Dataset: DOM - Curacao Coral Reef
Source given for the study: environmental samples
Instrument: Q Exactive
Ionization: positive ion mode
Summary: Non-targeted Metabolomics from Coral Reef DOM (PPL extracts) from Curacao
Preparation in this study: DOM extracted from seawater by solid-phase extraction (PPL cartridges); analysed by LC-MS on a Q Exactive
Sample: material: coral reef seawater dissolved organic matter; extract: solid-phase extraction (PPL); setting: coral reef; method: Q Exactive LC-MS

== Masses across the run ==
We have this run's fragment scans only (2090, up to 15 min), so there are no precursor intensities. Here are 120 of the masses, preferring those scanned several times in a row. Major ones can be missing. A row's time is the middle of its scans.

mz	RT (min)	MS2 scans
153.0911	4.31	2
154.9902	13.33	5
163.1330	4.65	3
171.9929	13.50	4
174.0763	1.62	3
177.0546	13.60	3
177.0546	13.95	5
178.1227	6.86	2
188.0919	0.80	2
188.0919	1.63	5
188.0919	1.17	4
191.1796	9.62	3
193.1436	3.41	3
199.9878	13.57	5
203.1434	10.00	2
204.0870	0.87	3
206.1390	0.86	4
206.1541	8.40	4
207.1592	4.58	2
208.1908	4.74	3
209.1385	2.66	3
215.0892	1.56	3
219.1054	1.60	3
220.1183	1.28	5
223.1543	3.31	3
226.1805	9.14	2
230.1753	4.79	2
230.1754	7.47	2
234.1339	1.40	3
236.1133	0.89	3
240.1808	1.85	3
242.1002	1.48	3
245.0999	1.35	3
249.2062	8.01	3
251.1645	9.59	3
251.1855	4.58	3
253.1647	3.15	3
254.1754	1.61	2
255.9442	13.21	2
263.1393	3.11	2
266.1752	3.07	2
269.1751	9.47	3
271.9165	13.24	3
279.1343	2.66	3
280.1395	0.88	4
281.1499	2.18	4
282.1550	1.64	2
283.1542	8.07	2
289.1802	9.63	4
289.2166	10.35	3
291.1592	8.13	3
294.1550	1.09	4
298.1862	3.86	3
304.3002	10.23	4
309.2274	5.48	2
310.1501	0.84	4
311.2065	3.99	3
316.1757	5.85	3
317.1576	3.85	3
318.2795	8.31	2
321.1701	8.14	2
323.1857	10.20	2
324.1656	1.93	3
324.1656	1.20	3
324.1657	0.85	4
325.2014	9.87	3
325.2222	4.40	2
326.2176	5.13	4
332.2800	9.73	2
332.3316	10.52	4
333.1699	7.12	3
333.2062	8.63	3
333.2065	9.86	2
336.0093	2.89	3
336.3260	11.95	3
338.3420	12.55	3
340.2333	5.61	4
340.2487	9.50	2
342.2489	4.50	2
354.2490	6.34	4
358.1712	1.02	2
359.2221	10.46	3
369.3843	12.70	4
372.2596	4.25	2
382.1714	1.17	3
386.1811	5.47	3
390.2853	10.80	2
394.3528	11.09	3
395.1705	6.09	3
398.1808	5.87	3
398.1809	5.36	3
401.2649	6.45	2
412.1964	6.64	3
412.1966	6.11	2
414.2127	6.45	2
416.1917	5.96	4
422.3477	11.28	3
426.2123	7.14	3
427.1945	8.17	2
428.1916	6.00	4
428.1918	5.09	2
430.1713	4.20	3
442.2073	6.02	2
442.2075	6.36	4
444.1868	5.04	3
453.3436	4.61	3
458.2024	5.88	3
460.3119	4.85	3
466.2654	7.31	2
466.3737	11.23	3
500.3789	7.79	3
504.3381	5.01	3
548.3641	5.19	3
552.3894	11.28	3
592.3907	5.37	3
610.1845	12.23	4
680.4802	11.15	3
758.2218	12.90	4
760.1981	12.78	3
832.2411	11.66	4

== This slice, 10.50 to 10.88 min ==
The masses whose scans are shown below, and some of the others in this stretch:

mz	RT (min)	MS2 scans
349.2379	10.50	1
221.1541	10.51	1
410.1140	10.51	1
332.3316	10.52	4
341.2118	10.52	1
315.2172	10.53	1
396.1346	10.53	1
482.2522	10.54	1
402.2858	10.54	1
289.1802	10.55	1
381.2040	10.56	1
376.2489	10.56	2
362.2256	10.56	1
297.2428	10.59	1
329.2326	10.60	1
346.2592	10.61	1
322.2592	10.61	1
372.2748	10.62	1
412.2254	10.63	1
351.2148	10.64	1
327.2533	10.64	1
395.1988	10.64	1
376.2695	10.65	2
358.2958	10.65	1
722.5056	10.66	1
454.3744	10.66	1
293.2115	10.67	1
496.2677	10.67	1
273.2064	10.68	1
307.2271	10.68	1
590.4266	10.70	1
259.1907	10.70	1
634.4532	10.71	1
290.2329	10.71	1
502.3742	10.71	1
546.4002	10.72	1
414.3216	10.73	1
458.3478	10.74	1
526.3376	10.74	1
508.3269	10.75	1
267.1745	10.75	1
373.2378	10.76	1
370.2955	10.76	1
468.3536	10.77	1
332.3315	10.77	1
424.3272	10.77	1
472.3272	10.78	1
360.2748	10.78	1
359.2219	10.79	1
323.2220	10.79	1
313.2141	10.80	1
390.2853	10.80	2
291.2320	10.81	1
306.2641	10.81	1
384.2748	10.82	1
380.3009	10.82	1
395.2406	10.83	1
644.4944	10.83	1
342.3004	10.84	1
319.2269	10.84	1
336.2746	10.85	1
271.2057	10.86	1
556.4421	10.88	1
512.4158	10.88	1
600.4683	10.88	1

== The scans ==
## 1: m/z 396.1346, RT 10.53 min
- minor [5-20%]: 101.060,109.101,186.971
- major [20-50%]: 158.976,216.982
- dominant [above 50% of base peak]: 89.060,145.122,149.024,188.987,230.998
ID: By mass alone: 145.122 C8H17O2+, 109.101 C8H13+, 101.060 C5H9O2+, 89.060 C4H9O2+. Possible markers: 89.060 (polyethylene glycol unit). No confident formula. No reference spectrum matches.

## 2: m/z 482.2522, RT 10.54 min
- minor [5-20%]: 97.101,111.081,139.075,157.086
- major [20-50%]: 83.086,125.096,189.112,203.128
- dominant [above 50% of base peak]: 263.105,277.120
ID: Best ion formula, uncertain: C22H41ClNO8+.
Annotated peaks:
277.120 C13H22ClO4+
263.105 C12H20ClO4+
203.128 C10H19O4+
189.112 C9H17O4+
157.086 C8H13O3+
139.075 C8H11O2+
125.096 C8H13O+
111.081 C7H11O+
97.101 C7H13+
83.086 C6H11+

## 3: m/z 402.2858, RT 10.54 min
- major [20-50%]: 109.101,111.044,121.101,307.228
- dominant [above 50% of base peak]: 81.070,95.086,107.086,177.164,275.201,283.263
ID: C21H40NO6+; most likely C21H36O6 as [M+NH4]+. No structure assigned.
Annotated peaks:
307.228 C19H31O3+
283.263 C18H35O2+
275.201 C18H27O2+
177.164 C13H21+
121.101 C9H13+
111.044 C6H7O2+
109.101 C8H13+
107.086 C8H11+
95.086 C7H11+
81.070 C6H9+

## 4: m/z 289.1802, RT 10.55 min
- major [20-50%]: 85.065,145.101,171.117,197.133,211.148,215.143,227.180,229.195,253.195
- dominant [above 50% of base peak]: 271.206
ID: Composition C18H25O3+; not identified further.
Annotated peaks:
227.180 C17H23+ (loss of CH2O3)
215.143 C15H19O+ (loss of C3H6O2)
211.148 C16H19+ (loss of C2H6O3)
197.133 C15H17+ (loss of C3H8O3)
171.117 C13H15+
145.101 C11H13+
85.065 C5H9O+

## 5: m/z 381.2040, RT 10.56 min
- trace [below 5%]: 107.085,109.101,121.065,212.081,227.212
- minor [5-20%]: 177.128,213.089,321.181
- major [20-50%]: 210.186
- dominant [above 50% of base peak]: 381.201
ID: By mass alone: 121.065 C8H9O+, 109.101 C8H13+, 107.085 C8H11+. No confident formula. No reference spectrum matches.

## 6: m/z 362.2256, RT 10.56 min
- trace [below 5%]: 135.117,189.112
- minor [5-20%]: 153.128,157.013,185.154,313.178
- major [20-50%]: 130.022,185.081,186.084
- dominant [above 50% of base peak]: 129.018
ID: Best ion formula, uncertain: C18H33O7+. What was isolated is the M+1 isotope of that ion.

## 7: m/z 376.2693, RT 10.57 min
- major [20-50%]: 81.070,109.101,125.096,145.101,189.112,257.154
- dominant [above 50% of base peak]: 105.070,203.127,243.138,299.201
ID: C19H38NO6+; most likely C19H34O6 as [M+NH4]+. No structure assigned. A better scan would help confirm this.
Annotated peaks:
203.127 C10H19O4+
189.112 C9H17O4+
145.101 C11H13+
125.096 C8H13O+
109.101 C8H13+
105.070 C8H9+
81.070 C6H9+

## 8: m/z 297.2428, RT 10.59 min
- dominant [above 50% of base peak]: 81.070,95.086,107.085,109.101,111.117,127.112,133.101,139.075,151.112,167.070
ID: C18H33O3+; most likely C18H32O3 as [M+H]+. No structure assigned.
Annotated peaks:
151.112 C10H15O+
139.075 C8H11O2+
133.101 C10H13+
127.112 C8H15O+
111.117 C8H15+
109.101 C8H13+
107.085 C8H11+
95.086 C7H11+
81.070 C6H9+

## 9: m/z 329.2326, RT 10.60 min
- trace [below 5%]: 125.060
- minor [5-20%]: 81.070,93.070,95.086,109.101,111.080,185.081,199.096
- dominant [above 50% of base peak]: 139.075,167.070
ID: C18H33O5+; most likely C18H32O5 as [M+H]+. No structure assigned.
Annotated peaks:
199.096 C10H15O4+
185.081 C9H13O4+
167.070 C9H11O3+
139.075 C8H11O2+
125.060 C7H9O2+
111.080 C7H11O+
109.101 C8H13+
95.086 C7H11+
93.070 C7H9+
81.070 C6H9+

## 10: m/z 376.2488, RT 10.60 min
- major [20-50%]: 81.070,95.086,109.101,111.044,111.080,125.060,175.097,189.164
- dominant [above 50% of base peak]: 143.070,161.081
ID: Best ion formula, uncertain: C22H34NO4+.
Annotated peaks:
189.164 C14H21+
175.097 C8H15O4+
161.081 C7H13O4+
143.070 C7H11O3+
125.060 C7H9O2+
111.080 C7H11O+
111.044 C6H7O2+
109.101 C8H13+
95.086 C7H11+
81.070 C6H9+

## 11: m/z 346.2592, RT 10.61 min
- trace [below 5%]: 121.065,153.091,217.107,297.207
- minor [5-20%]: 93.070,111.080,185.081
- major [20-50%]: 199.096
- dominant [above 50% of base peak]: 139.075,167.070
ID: Comes out with scan 9, and together they fit one molecule, C18H32O5, as [M+H]+ there and [M+NH4]+ here. That would make the ion C18H36NO5+.
Annotated peaks:
185.081 C9H13O4+
167.070 C9H11O3+
153.091 C9H13O2+
139.075 C8H11O2+
121.065 C8H9O+
111.080 C7H11O+
93.070 C7H9+

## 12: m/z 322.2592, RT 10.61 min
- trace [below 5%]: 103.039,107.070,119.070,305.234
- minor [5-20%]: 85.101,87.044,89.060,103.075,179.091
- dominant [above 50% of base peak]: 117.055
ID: C16H36NO5+; most likely C16H32O5 as [M+NH4]+. No structure assigned.
Annotated peaks:
179.091 C7H15O5+
119.070 C5H11O3+
117.055 C5H9O3+
103.075 C5H11O2+
89.060 C4H9O2+
87.044 C4H7O2+
85.101 C6H13+

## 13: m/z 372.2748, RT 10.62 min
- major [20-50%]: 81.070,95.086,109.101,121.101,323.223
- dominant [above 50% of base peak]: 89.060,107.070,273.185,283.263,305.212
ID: Composition C20H38NO5+; not identified further.
Annotated peaks:
323.223 C19H31O4+
305.212 C19H29O3+
283.263 C18H35O2+ (loss of C2H3NO3)
273.185 C18H25O2+
121.101 C9H13+
109.101 C8H13+
107.070 C4H11O3+
95.086 C7H11+
81.070 C6H9+

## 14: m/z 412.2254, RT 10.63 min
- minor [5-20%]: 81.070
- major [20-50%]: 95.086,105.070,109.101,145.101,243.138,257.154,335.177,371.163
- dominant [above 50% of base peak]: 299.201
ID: By mass alone: 145.101 C11H13+, 109.101 C8H13+, 105.070 C8H9+, 95.086 C7H11+, 81.070 C6H9+. No confident formula. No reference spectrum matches.

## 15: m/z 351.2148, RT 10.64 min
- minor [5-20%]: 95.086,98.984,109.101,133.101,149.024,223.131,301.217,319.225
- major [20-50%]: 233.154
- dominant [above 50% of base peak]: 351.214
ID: Appears at about the same time as scan 9, and together they fit one molecule, C18H32O5, as [M+H]+ there and [M+Na]+ here. So this ion is probably C18H32NaO5+.
Annotated peaks:
351.214 C18H32NaO5+ (precursor)
233.154 C15H21O2+
223.131 C11H20NaO3+
133.101 C10H13+
109.101 C8H13+
95.086 C7H11+

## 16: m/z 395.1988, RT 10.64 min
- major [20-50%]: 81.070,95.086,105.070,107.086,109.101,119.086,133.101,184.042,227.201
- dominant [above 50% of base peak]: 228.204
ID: By mass alone: 133.101 C10H13+, 119.086 C9H11+, 109.101 C8H13+, 107.086 C8H11+, 105.070 C8H9+, 95.086 C7H11+, 81.070 C6H9+. No confident formula. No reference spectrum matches.

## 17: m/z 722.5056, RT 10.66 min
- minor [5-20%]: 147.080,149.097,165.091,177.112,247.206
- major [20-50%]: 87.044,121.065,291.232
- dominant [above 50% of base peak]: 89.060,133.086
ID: Tentatively CCCCCCCCCc1ccc(OCCOCCOCCOCCOCCOCCOCCOCCOCCOCCOCCO)cc1 or a related isomer (C37H68O12, [M+NH4]+). Likely class: Phenol ethers.
Candidates for C37H68O12 [M+NH4]+, with the chance of each:
CCCCCCCCCc1ccc(OCCOCCOCCOCCOCCOCCOCCOCCOCCOCCOCCO)cc1: 37%
CCCCCCC(C)(C)c1ccc(OCCOCCOCCOCCOCCOCCOCCOCCOCCOCCOCCO)cc1: 11%
CCC(C)CCC(CC)c1ccc(OCCOCCOCCOCCOCCOCCOCCOCCOCCOCCOCCO)cc1: 6%
none of these: 46%
Annotated peaks:
291.232 C19H31O2+
247.206 C17H27O+
177.112 C8H17O4+
165.091 C10H13O2+
149.097 C10H13O+
147.080 C10H11O+
133.086 C6H13O3+
121.065 C8H9O+
89.060 C4H9O2+
87.044 C4H7O2+

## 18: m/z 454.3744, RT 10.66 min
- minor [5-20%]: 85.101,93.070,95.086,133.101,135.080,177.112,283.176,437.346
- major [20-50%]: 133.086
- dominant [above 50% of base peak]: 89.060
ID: By mass alone: 135.080 C9H11O+, 133.101 C10H13+, 133.086 C6H13O3+, 95.086 C7H11+, 93.070 C7H9+, 89.060 C4H9O2+, 85.101 C6H13+. Possible markers: 133.086 (polyethylene glycol unit), 89.060 (polyethylene glycol unit). No confident formula. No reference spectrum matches.

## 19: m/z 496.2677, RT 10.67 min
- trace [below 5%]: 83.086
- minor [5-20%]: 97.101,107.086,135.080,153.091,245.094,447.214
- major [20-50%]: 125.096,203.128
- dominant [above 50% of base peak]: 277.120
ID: C23H43ClNO8+; most likely C23H39ClO8 as [M+NH4]+. No structure assigned. Likely class: Carboxylic acids and derivatives.
Annotated peaks:
447.214 C22H36ClO7+
277.120 C13H22ClO4+
245.094 C12H18ClO3+
203.128 C10H19O4+
153.091 C9H13O2+
135.080 C9H11O+
125.096 C8H13O+
107.086 C8H11+
97.101 C7H13+
83.086 C6H11+

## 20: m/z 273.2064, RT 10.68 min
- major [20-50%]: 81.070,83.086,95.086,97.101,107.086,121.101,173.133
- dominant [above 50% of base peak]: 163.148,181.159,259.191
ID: C15H29O4+; most likely C15H28O4 as [M+H]+. No structure assigned. Likely class: Fatty Acyls.
Candidates for C15H28O4 [M+H]+, with the chance of each:
Dimethyl brassylate, COC(=O)CCCCCCCCCCCC(=O)OC: 15%
none of these: 85%
Annotated peaks:
259.191 C14H27O4+ (loss of CH2)
181.159 C12H21O+ (loss of C3H8O3)
173.133 C13H17+
163.148 C12H19+
121.101 C9H13+
107.086 C8H11+
97.101 C7H13+
95.086 C7H11+
83.086 C6H11+
81.070 C6H9+

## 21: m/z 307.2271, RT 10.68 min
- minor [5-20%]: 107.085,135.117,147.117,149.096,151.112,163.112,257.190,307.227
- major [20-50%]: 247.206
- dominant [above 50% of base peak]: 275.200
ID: C19H31O3+; most likely C19H30O3 as [M+H]+. No structure assigned.
Annotated peaks:
307.227 C19H31O3+ (precursor)
275.200 C18H27O2+ (loss of CH4O)
257.190 C18H25O+
247.206 C17H27O+ (loss of C2H4O2)
163.112 C11H15O+
151.112 C10H15O+
149.096 C10H13O+
147.117 C11H15+
135.117 C10H15+
107.085 C8H11+

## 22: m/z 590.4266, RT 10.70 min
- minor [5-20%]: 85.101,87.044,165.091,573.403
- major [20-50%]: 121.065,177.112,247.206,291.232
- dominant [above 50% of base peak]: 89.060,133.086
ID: Tentatively CCCCCCCCCc1ccc(OCCOCCOCCOCCOCCOCCOCCOCCO)cc1 or a related isomer (C31H56O9, [M+NH4]+). Likely class: Phenol ethers.
Candidates for C31H56O9 [M+NH4]+, with the chance of each:
CCCCCCCCCc1ccc(OCCOCCOCCOCCOCCOCCOCCOCCO)cc1: 30%
CCCCCCC(C)(C)c1ccc(OCCOCCOCCOCCOCCOCCOCCOCCO)cc1: 20%
none of these: 50%
Annotated peaks:
291.232 C19H31O2+
247.206 C17H27O+
165.091 C10H13O2+
121.065 C8H9O+
87.044 C4H7O2+
85.101 C6H13+

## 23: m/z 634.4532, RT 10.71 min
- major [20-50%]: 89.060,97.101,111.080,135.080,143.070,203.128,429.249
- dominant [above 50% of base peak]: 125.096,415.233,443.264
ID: C33H64NO10+; most likely C33H60O10 as [M+NH4]+. No structure assigned.
Annotated peaks:
203.128 C10H19O4+
143.070 C7H11O3+
135.080 C9H11O+
125.096 C8H13O+
111.080 C7H11O+
97.101 C7H13+
89.060 C4H9O2+

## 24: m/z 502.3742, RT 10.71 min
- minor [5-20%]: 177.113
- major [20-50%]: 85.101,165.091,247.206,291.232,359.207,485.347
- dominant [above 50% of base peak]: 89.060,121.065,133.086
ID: C27H52NO7+; most likely C27H48O7 as [M+NH4]+. No structure assigned. Likely class: Benzene and substituted derivatives.
Candidates for C27H48O7 [M+NH4]+, with the chance of each:
CCCCCCC(C)(C)c1ccc(OCCOCCOCCOCCOCCOCCO)cc1: 21%
CCCCCCCCCc1ccc(OCCOCCOCCOCCOCCOCCO)cc1: 14%
none of these: 65%
Annotated peaks:
485.347 C27H49O7+ (loss of NH3)
359.207 C18H31O7+
247.206 C17H27O+
165.091 C10H13O2+
121.065 C8H9O+
85.101 C6H13+

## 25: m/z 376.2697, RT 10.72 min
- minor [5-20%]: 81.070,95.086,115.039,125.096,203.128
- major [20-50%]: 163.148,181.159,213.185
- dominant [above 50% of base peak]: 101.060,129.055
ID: C19H38NO6+; most likely C19H34O6 as [M+NH4]+. No structure assigned. Likely class: Fatty Acyls.
Annotated peaks:
213.185 C13H25O2+
203.128 C10H19O4+
181.159 C12H21O+
163.148 C12H19+
129.055 C6H9O3+
125.096 C8H13O+
115.039 C5H7O3+
101.060 C5H9O2+
95.086 C7H11+
81.070 C6H9+

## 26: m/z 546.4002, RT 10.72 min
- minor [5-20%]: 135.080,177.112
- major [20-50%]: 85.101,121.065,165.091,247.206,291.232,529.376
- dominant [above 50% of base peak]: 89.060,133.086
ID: Tentatively CCCCCCCCCc1ccc(OCCOCCOCCOCCOCCOCCOCCO)cc1 or a related isomer (C29H52O8, [M+NH4]+).
Candidates for C29H52O8 [M+NH4]+, with the chance of each:
CCCCCCCCCc1ccc(OCCOCCOCCOCCOCCOCCOCCO)cc1: 23%
CCCCCCC(C)(C)c1ccc(OCCOCCOCCOCCOCCOCCOCCO)cc1: 11%
CCCCCCCCCc1ccccc1OCCOCCOCCOCCOCCOCCOCCO: 5%
CCC(C)CCC(CC)c1ccc(OCCOCCOCCOCCOCCOCCOCCO)cc1: 4%
none of these: 57%
Annotated peaks:
291.232 C19H31O2+
247.206 C17H27O+
165.091 C10H13O2+
135.080 C9H11O+
121.065 C8H9O+
85.101 C6H13+

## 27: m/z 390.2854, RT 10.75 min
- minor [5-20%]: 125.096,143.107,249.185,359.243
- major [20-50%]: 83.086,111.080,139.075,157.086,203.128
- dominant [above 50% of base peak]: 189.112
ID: Composition C20H40NO6+; not identified further.
Annotated peaks:
359.243 C19H35O6+ (loss of CH5N)
203.128 C10H19O4+
189.112 C9H17O4+
157.086 C8H13O3+
143.107 C8H15O2+
139.075 C8H11O2+
125.096 C8H13O+
111.080 C7H11O+
83.086 C6H11+

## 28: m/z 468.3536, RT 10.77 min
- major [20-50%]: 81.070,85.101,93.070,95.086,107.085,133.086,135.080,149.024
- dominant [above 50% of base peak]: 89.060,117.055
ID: Ranked ion formulas (unconfirmed): C23H50NO8+, score 0.58. If right, neutral C23H46O8, [M+NH4]+. Assuming C23H50NO8+: fragments: 149.024 C8H5O3+, 135.080 C9H11O+, 133.086 C6H13O3+, 117.055 C5H9O3+, 107.085 C8H11+, 95.086 C7H11+, 93.070 C7H9+, 89.060 C4H9O2+, 85.101 C6H13+, 81.070 C6H9+. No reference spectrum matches.

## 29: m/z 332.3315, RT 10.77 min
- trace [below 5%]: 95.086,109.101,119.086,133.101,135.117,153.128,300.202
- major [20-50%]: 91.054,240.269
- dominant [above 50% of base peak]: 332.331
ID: Composition C23H42N+; not identified further. Likely class: Benzene and substituted derivatives.
Annotated peaks:
332.331 C23H42N+ (precursor)
240.269 C16H34N+ (loss of C7H8)
119.086 C9H11+
91.054 C7H7+

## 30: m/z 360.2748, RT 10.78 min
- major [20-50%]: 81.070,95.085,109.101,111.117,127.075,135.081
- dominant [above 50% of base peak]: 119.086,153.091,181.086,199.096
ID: C19H38NO5+; most likely C19H34O5 as [M+NH4]+. No structure assigned.
Annotated peaks:
181.086 C10H13O3+
153.091 C9H13O2+
135.081 C9H11O+
127.075 C7H11O2+
119.086 C9H11+
111.117 C8H15+
109.101 C8H13+
95.085 C7H11+
81.070 C6H9+

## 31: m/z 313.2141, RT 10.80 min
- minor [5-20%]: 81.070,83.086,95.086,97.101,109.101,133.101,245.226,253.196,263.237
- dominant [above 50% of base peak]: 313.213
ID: C19H30NaO2+; most likely C19H30O2 as [M+Na]+. No structure assigned. This ion alone may not settle the call.
Annotated peaks:
313.213 C19H30NaO2+ (precursor)
245.226 C18H29+ (loss of CHNaO2)
133.101 C10H13+
109.101 C8H13+
97.101 C7H13+
95.086 C7H11+
83.086 C6H11+
81.070 C6H9+

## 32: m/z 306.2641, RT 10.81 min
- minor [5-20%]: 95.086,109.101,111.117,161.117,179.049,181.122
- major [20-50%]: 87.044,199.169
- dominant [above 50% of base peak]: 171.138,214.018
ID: C16H36NO4+; most likely C16H32O4 as [M+NH4]+. No structure assigned. Much of the strong signal is not assigned to this ion.

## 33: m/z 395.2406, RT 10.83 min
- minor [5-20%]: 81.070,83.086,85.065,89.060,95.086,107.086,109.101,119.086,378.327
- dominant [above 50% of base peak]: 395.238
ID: C20H36NaO6+; most likely C20H36O6 as [M+Na]+. No structure assigned.
Annotated peaks:
395.238 C20H36NaO6+ (precursor)
119.086 C9H11+
109.101 C8H13+
107.086 C8H11+
95.086 C7H11+
89.060 C4H9O2+
85.065 C5H9O+
83.086 C6H11+
81.070 C6H9+

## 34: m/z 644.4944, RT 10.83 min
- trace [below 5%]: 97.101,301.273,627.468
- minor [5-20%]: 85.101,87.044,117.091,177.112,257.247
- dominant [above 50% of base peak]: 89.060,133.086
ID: Tentatively CCCCCCCCCCCCOCCOCCOCCOCCOCCOCCOCCOCCOCCOCCO or a related isomer (C32H66O11, [M+NH4]+). Likely class: Organooxygen compounds.
Annotated peaks:
627.468 C32H67O11+ (loss of NH3)
257.247 C16H33O2+
177.112 C8H17O4+
133.086 C6H13O3+
117.091 C6H13O2+
97.101 C7H13+
89.060 C4H9O2+
87.044 C4H7O2+
85.101 C6H13+

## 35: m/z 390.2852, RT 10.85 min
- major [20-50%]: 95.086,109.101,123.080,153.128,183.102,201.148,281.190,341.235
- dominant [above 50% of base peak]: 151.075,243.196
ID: Elutes with scan 33, and the two masses fit one molecule, C20H36O6, as [M+Na]+ there and [M+NH4]+ here. That would make the ion C20H40NO6+.
Annotated peaks:
243.196 C14H27O3+
201.148 C11H21O3+
183.102 C10H15O3+
153.128 C10H17O+
151.075 C9H11O2+
123.080 C8H11O+
109.101 C8H13+
95.086 C7H11+

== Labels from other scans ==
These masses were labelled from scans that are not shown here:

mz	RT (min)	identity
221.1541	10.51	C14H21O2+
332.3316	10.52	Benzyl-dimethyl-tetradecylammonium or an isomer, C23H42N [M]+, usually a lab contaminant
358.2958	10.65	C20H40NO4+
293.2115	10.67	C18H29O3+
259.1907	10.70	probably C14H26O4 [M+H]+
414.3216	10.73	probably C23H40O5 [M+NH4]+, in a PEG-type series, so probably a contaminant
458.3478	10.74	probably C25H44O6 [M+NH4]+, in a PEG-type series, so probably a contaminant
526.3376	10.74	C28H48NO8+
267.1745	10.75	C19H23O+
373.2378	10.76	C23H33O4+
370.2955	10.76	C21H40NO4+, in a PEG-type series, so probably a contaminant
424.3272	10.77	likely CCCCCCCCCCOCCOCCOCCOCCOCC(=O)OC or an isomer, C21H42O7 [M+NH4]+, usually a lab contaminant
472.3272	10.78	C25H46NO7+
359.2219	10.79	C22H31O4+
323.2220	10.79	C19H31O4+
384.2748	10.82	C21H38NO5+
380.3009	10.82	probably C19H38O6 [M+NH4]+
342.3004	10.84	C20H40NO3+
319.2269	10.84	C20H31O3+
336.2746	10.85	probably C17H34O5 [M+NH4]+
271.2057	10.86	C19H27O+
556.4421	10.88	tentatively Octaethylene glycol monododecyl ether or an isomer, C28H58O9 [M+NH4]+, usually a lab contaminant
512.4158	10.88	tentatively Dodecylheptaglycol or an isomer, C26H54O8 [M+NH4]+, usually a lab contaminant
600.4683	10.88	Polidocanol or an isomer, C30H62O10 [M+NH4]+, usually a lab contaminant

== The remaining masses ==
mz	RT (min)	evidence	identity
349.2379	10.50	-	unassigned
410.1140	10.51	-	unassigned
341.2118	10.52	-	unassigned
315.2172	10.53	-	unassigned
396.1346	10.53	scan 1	unassigned
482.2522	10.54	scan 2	tentatively C22H41ClNO8+
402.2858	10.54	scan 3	probably C21H36O6 [M+NH4]+
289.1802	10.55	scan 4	C18H25O3+
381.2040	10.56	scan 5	unassigned
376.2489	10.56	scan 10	tentatively C22H34NO4+
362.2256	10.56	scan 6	perhaps an isotope peak of C18H33O7+
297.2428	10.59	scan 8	probably C18H32O3 [M+H]+
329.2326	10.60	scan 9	probably C18H32O5 [M+H]+
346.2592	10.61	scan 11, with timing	probably [M+NH4]+ of the molecule that gives 329.2326 (C18H32O5)
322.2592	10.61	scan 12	probably C16H32O5 [M+NH4]+
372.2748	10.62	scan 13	C20H38NO5+
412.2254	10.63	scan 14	unassigned
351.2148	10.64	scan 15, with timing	probably [M+Na]+ of the molecule that gives 329.2326 (C18H32O5)
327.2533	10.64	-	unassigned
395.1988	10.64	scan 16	unassigned
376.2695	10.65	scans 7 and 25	probably C19H34O6 [M+NH4]+
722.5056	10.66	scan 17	tentatively CCCCCCCCCc1ccc(OCCOCCOCCOCCOCCOCCOCCOCCOCCOCCOCCO)cc1 or an isomer, C37H68O12 [M+NH4]+, usually a lab contaminant
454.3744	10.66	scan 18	unassigned
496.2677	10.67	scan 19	probably C23H39ClO8 [M+NH4]+
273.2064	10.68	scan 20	probably C15H28O4 [M+H]+
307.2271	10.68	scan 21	probably C19H30O3 [M+H]+
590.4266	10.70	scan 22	tentatively CCCCCCCCCc1ccc(OCCOCCOCCOCCOCCOCCOCCOCCO)cc1 or an isomer, C31H56O9 [M+NH4]+, usually a lab contaminant
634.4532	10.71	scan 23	probably C33H60O10 [M+NH4]+, in a PEG-type series, so probably a contaminant
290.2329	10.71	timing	probably [M+NH4]+ of the molecule that gives 273.2064 (C15H28O4)
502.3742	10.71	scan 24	probably C27H48O7 [M+NH4]+, in a PEG-type series, so probably a contaminant
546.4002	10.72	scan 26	tentatively CCCCCCCCCc1ccc(OCCOCCOCCOCCOCCOCCOCCO)cc1 or an isomer, C29H52O8 [M+NH4]+, usually a lab contaminant
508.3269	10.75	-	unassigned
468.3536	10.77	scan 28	unassigned
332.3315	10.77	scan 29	C23H42N+
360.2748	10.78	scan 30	probably C19H34O5 [M+NH4]+
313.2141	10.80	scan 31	probably C19H30O2 [M+Na]+
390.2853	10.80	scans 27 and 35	probably C20H36O6 [M+NH4]+
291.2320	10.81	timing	probably [M+H]+ of the molecule that gives 313.2141 (C19H30O2)
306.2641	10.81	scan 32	probably C16H32O4 [M+NH4]+ (the spectrum may be mixed)
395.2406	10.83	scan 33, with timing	probably [M+Na]+ of the molecule that gives 390.2853 (C20H36O6)
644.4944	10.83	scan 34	tentatively CCCCCCCCCCCCOCCOCCOCCOCCOCCOCCOCCOCCOCCOCCO or an isomer, C32H66O11 [M+NH4]+, usually a lab contaminant

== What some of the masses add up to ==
- At 10.60 min, 3 masses probably come from one molecule, C18H32O5: 329.2326 [M+H]+, 351.2148 [M+Na]+ and 346.2592 [M+NH4]+.
- At 10.68 min, 2 masses probably come from one molecule, C15H28O4: 273.2064 [M+H]+ and 290.2329 [M+NH4]+.
- At 10.80 min, 2 masses probably come from one molecule, C19H30O2: 313.2141 [M+Na]+ and 291.2320 [M+H]+.
- At 10.80 min, 2 masses probably come from one molecule, C20H36O6: 390.2853 [M+NH4]+ and 395.2406 [M+Na]+.